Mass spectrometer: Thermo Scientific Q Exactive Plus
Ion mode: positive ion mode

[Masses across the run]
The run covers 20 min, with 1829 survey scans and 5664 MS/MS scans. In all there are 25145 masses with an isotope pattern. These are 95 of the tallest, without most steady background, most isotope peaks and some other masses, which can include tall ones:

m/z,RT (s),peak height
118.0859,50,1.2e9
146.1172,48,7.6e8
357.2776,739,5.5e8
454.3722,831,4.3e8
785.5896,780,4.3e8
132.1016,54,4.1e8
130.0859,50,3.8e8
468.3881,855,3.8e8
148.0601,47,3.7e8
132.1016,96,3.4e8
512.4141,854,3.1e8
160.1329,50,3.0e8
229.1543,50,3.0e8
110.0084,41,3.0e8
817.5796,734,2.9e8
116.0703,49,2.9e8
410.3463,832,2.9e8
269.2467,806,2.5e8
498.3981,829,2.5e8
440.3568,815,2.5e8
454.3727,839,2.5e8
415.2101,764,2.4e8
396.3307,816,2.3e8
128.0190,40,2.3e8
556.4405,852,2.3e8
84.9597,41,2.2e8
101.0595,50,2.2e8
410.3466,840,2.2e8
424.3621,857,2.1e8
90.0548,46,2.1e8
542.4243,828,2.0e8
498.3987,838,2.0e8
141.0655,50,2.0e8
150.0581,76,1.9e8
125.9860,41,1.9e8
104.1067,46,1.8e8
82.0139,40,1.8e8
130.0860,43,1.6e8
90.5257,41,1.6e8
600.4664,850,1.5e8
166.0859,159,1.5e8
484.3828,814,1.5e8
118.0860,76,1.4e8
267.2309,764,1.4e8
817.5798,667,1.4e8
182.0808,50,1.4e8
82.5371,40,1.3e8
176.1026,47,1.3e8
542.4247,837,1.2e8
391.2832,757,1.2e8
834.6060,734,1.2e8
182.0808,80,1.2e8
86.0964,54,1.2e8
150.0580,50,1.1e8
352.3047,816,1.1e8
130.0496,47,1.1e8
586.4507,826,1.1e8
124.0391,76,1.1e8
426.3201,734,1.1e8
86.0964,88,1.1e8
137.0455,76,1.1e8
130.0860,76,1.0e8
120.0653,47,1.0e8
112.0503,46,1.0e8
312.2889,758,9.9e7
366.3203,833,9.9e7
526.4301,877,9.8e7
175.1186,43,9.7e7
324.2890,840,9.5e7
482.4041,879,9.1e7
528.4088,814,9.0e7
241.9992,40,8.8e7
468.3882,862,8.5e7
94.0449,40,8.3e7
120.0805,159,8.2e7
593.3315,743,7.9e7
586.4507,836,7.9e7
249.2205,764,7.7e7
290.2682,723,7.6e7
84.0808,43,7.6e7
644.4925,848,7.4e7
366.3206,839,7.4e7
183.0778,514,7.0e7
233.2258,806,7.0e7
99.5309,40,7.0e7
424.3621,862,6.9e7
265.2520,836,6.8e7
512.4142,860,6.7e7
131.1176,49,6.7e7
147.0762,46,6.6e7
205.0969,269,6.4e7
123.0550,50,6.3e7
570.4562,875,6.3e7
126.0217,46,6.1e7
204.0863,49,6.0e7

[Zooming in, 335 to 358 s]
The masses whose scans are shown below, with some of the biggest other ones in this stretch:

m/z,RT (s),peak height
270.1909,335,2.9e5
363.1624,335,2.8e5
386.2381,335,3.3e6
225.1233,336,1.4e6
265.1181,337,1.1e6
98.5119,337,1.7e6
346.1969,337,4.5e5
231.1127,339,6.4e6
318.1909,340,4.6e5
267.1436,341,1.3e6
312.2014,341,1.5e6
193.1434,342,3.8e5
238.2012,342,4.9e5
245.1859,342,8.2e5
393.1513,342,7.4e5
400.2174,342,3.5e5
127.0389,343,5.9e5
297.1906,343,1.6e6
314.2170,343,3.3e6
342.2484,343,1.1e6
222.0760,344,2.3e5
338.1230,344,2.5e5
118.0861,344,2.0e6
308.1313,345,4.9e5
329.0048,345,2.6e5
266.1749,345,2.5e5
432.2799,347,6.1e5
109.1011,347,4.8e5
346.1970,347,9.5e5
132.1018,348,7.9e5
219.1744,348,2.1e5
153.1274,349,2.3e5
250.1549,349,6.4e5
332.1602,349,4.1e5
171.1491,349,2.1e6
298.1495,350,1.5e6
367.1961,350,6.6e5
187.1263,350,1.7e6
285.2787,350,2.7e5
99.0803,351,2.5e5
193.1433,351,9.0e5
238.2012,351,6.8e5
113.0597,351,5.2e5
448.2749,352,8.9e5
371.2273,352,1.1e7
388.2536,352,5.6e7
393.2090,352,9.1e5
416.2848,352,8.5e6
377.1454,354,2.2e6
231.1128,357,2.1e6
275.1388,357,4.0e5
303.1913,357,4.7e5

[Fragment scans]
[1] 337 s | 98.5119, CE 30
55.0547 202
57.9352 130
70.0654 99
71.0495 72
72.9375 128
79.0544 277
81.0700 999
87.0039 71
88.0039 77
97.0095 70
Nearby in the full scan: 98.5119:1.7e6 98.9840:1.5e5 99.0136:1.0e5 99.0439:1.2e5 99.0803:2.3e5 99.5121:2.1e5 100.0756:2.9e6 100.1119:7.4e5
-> No confident formula. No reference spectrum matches.

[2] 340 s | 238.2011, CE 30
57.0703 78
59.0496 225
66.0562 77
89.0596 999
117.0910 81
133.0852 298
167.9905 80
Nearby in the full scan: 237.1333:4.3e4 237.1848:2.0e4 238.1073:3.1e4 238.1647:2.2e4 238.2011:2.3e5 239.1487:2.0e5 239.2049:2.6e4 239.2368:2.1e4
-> Best ion formula, uncertain: C11H28NO4+. (p = 0.66).
Possible structures for C11H24O4 [M+NH4]+ (probability):
- 2-[2-(2-pentoxyethoxy)ethoxy]ethanol, CCCCCOCCOCCOCCO 0.06
- 1-[2-[2-(2-methoxyethoxy)ethoxy]ethoxy]butane, CCCCOCCOCCOCCOC 0.04
- something else 0.90
Annotated peaks:
- m/z 117.0910 C6H13O2+
- m/z 89.0596 C4H9O2+
- m/z 59.0496 C3H7O+
- m/z 57.0703 C4H9+

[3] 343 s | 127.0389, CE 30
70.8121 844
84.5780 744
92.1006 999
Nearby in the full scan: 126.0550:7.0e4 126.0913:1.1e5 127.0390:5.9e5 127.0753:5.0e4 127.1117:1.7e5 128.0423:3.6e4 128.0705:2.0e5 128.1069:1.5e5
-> Best ion formula, uncertain: C6H7O3+. Another ion of the same compound would help confirm this. Much of the strong signal is not assigned to this ion.

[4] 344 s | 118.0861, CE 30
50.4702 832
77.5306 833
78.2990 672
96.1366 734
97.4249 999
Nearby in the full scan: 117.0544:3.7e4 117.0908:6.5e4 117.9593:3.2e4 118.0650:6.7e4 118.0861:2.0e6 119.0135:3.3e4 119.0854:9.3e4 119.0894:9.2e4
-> Best ion formula, uncertain: C5H12NO2+. A better scan would help confirm this. Much of the strong signal is not assigned to this ion.

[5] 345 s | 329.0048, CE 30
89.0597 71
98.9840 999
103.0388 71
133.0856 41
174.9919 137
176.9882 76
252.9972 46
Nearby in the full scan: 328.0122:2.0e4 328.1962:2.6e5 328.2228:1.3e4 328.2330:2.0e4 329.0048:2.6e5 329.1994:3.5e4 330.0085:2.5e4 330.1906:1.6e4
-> [M+H]+ of C9H18Cl3O4P; a weak lead is Tris(1-chloro-2-propyl)phosphate, CC(CCl)OP(=O)(OC(C)CCl)OC(C)CCl or something close to it. The selected precursor is its M+2 isotope peak. (p = 0.52)

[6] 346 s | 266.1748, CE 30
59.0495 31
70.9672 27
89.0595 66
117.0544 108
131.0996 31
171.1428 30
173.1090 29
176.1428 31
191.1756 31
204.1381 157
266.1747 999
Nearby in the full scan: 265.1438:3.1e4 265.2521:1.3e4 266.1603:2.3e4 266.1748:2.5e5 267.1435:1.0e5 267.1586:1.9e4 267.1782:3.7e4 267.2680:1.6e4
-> Best ion formula, uncertain: C15H24NO3+. (p = 0.80).
Annotated peaks:
- m/z 266.1747 C15H24NO3+ precursor
- m/z 204.1381 C13H18NO+
- m/z 176.1428 C12H18N+
- m/z 117.0544 C5H9O3+
- m/z 59.0495 C3H7O+

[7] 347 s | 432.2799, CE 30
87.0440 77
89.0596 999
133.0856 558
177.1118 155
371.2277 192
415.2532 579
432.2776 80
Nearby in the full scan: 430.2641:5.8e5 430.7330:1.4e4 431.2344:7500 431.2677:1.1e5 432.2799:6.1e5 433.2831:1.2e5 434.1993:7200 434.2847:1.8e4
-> Likely Nonaethylene glycol, OCCOCCOCCOCCOCCOCCOCCOCCOCCO (C18H38O10, [M+NH4]+). (p = 0.87). Class: Organooxygen compounds.
Possible structures for C18H38O10 [M+NH4]+ (probability):
- Nonaethylene glycol, OCCOCCOCCOCCOCCOCCOCCOCCOCCO 0.87
- something else 0.13
Annotated peaks:
- m/z 432.2776 C18H42NO10+ precursor
- m/z 415.2532 C18H39O10+
- m/z 371.2277 C16H35O9+ (piece *OCCOCCOCCOCCOCCOCCOCCOCCO)
- m/z 177.1118 C8H17O4+ (piece *CCOCCOCCOCCO)
- m/z 89.0596 C4H9O2+ (piece *CCOCCO)
- m/z 87.0440 C4H7O2+

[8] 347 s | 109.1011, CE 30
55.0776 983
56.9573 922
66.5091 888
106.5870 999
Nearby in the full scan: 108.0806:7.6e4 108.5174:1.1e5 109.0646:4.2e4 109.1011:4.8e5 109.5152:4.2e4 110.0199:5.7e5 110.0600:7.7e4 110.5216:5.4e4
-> Best ion formula, uncertain: C8H13+. Possibly formed in the source. Much of the strong signal is not assigned to this ion.

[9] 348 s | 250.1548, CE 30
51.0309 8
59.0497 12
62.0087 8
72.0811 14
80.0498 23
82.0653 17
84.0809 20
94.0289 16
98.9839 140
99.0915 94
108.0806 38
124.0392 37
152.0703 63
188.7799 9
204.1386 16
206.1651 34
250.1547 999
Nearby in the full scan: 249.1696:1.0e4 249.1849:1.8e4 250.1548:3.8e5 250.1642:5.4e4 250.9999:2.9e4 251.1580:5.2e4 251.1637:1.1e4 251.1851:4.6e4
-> Losses from the precursor: CO2 to 206.1651. Small ions: 152.0703 C8H10NO2+, 124.0392 C6H6NO2+, 108.0806 C7H10N+, 99.0915 C5H11N2+, 94.0289 C5H4NO+, 84.0809 C5H10N+, 82.0653 C5H8N+, 80.0498 C5H6N+, 72.0811 C4H10N+, 59.0497 C3H7O+. No confident formula. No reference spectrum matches.

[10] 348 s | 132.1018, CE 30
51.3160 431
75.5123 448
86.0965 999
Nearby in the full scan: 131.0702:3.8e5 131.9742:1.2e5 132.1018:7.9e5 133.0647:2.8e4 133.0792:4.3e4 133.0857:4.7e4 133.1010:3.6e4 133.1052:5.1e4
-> Ion C6H14NO2+, likely [M+H]+ of C6H13NO2; structure open. (p = 0.71). Class: Carboxylic acids and derivatives. A better scan would help confirm this.
Possible structures for C6H13NO2 [M+H]+ (probability):
- Isoleucine, CCC(C)C(N)C(=O)O 0.25
- Leucine, CC(C)CC(N)C(=O)O 0.06
- something else 0.69
Annotated peaks:
- m/z 86.0965 C5H12N+

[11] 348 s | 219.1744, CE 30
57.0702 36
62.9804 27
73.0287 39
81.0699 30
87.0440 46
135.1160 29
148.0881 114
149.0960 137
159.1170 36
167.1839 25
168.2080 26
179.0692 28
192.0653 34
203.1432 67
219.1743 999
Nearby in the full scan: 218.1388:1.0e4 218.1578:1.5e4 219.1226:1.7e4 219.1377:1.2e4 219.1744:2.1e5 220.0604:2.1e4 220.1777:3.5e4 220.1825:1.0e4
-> Best ion formula, uncertain: C15H23O+. (p = 0.87).
Possible structures for C15H22O [M+H]+ (probability):
- 1(10)-Aristolen-2-one, CC1CC(=O)C=C2CCC3C(C3(C)C)C21C 0.10
- something else 0.90
Annotated peaks:
- m/z 219.1743 C15H23O+ precursor
- m/z 203.1432 C14H19O+
- m/z 159.1170 C12H15+
- m/z 149.0960 C10H13O+
- m/z 148.0881 C10H12O+•
- m/z 135.1160 C10H15+
- m/z 81.0699 C6H9+
- m/z 57.0702 C4H9+

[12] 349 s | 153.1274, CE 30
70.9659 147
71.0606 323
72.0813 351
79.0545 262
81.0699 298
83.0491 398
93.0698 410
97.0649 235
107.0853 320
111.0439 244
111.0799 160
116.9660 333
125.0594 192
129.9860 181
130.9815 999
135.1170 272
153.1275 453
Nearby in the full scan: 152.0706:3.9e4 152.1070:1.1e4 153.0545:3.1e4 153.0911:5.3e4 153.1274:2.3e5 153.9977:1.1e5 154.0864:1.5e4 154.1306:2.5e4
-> Ion formula C10H17O+; adduct and structure open.

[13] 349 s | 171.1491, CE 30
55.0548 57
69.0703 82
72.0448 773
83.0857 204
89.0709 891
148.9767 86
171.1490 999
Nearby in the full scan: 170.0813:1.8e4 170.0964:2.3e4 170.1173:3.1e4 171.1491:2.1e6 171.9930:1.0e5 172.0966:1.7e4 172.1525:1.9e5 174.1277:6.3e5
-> Ion C9H19N2O+, likely [M+H]+ of C9H18N2O; structure open. (p = 0.90).
Possible structures for C9H18N2O [M+H]+ (probability):
- 3-Cyclohexyl-1,1-dimethylurea, CN(C)C(=O)NC1CCCCC1 0.28
- something else 0.72
Annotated peaks:
- m/z 171.1490 C9H19N2O+ precursor
- m/z 89.0709 C3H9N2O+
- m/z 83.0857 C6H11+
- m/z 72.0448 C3H6NO+
- m/z 69.0703 C5H9+
- m/z 55.0548 C4H7+

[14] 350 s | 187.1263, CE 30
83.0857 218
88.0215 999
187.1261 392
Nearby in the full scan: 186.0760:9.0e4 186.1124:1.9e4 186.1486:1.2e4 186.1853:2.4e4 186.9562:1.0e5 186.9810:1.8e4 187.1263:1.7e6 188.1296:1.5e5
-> [M+H]+ of C9H18N2S; a weak lead is 3-cyclohexyl-1,1-dimethylthiourea, CN(C)C(=S)NC1CCCCC1 or something close to it. (p = 0.52).
Possible structures for C9H18N2S [M+H]+ (probability):
- 3-cyclohexyl-1,1-dimethylthiourea, CN(C)C(=S)NC1CCCCC1 0.47
- something else 0.53
Annotated peaks:
- m/z 187.1261 C9H19N2S+ precursor
- m/z 88.0215 C3H6NS+
- m/z 83.0857 C6H11+

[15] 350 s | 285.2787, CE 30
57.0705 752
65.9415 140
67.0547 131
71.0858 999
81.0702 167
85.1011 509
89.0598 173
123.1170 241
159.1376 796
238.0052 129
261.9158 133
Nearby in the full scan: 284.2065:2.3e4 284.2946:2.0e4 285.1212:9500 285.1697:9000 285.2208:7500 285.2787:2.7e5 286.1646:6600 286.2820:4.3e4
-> Ion C18H37O2+, likely [M+H]+ of C18H36O2; structure open. (p = 0.70). Class: Fatty Acyls.
Possible structures for C18H36O2 [M+H]+ (probability):
- 7-Methyloctyl 7-methyloctanoate, CC(C)CCCCCCOC(=O)CCCCCC(C)C 0.07
- nonyl 7-methyloctanoate, CCCCCCCCCOC(=O)CCCCCC(C)C 0.04
- something else 0.89
Annotated peaks:
- m/z 159.1376 C9H19O2+
- m/z 123.1170 C9H15+
- m/z 85.1011 C6H13+
- m/z 81.0702 C6H9+
- m/z 71.0858 C5H11+
- m/z 67.0547 C5H7+
- m/z 57.0705 C4H9+

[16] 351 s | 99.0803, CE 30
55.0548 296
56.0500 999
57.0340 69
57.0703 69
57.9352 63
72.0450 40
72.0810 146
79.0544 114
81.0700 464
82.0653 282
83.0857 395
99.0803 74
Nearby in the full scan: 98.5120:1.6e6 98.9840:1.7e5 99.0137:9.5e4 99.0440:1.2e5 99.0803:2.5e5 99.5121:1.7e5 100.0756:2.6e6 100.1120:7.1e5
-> Ion formula C6H11O+; adduct and structure open. The spectrum may be mixed.

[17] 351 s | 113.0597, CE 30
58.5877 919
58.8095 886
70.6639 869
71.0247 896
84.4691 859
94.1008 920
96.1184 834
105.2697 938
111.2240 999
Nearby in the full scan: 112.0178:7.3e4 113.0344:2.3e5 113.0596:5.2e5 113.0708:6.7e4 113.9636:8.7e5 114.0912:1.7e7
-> Best ion formula, uncertain: C6H9O2+. Much of the strong signal is not assigned to this ion.

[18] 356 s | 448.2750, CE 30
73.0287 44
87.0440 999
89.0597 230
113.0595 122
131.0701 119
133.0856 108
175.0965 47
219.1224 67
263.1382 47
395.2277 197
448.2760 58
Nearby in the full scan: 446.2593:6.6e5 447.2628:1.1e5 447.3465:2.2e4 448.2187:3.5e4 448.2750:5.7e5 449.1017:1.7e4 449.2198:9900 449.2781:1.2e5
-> Best ion formula, uncertain: C18H42NO11+. (p = 0.66).
Annotated peaks:
- m/z 448.2760 C18H42NO11+ precursor
- m/z 395.2277 C18H35O9+
- m/z 219.1224 C10H19O5+
- m/z 175.0965 C8H15O4+
- m/z 131.0701 C6H11O3+
- m/z 113.0595 C6H9O2+
- m/z 89.0597 C4H9O2+
- m/z 87.0440 C4H7O2+
- m/z 73.0287 C3H5O2+

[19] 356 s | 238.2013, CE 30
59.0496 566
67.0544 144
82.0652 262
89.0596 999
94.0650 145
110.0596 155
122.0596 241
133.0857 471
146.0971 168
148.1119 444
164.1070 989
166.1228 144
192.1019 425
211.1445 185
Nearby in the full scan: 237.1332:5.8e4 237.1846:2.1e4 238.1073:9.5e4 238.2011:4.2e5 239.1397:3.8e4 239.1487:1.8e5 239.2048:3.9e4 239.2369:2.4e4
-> No confident formula. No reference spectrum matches.

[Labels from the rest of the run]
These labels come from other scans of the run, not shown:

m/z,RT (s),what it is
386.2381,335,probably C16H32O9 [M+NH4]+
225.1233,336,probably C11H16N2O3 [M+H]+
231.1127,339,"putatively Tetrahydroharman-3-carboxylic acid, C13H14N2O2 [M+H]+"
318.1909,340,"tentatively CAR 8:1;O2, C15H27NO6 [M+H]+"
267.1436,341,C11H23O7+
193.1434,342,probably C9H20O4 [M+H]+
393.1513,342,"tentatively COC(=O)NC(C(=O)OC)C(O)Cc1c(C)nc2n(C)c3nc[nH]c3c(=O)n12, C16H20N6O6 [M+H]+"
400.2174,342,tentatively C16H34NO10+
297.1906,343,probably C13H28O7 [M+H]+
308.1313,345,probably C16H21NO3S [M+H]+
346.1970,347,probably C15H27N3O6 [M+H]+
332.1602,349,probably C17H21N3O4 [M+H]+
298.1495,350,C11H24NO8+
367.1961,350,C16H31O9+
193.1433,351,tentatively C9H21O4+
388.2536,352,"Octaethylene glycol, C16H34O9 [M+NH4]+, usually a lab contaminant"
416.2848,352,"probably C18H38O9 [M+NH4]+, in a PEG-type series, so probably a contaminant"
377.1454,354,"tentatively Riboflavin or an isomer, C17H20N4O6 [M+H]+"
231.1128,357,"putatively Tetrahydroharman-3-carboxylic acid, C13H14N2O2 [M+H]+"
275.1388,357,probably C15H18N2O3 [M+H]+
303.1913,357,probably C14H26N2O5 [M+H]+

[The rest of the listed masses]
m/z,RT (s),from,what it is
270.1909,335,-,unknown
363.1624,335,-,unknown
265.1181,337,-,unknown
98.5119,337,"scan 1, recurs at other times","unknown (perhaps background, or a peak's tail)"
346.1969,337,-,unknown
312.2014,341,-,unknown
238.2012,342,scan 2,tentatively C11H28NO4+
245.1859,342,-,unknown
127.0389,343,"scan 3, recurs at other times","tentatively C6H7O3+ (the spectrum may be mixed) (perhaps background, or a peak's tail)"
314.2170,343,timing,probably [M+NH4]+ of the molecule that gives 297.1906 (C13H28O7)
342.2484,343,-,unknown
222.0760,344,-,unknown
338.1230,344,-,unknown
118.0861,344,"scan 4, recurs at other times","tentatively C5H12NO2+ (the spectrum may be mixed) (perhaps background, or a peak's tail)"
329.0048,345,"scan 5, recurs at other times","perhaps an isotope peak of C9H19Cl3O4P+ (perhaps background, or a peak's tail)"
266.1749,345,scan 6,tentatively C15H24NO3+
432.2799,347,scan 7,"likely Nonaethylene glycol, C18H38O10 [M+NH4]+, usually a lab contaminant"
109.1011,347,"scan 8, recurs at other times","tentatively C8H13+ (the spectrum may be mixed) (perhaps background, or a peak's tail)"
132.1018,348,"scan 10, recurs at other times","probably C6H13NO2 [M+H]+ (perhaps background, or a peak's tail)"
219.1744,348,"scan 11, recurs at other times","tentatively C15H23O+ (perhaps background, or a peak's tail)"
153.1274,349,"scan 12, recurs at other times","probably C10H17O+ (perhaps background, or a peak's tail)"
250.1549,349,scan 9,unknown
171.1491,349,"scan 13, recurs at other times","probably C9H18N2O [M+H]+ (perhaps background, or a peak's tail)"
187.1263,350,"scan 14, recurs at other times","tentatively 3-cyclohexyl-1,1-dimethylthiourea or an isomer, C9H18N2S [M+H]+ (perhaps background, or a peak's tail)"
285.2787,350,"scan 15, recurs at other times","probably C18H36O2 [M+H]+ (perhaps background, or a peak's tail)"
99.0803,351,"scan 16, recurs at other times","probably C6H11O+ (the spectrum may be mixed) (perhaps background, or a peak's tail)"
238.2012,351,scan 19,unknown
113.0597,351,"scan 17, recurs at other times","tentatively C6H9O2+ (the spectrum may be mixed) (perhaps background, or a peak's tail)"
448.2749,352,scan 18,tentatively C18H42NO11+
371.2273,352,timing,"probably [M+H]+ of the molecule that gives 388.2536 (Octaethylene glycol), usually a lab contaminant"
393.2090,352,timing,"probably [M+Na]+ of the molecule that gives 388.2536 (Octaethylene glycol), usually a lab contaminant"

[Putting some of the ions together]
- At 343 s, 2 masses probably come from one molecule, C13H28O7: 297.1906 [M+H]+ and 314.2170 [M+NH4]+.
- At 352 s, 3 masses probably come from one molecule, Octaethylene glycol (C16H34O9), usually a lab contaminant: 388.2536 [M+NH4]+, 371.2273 [M+H]+ and 393.2090 [M+Na]+.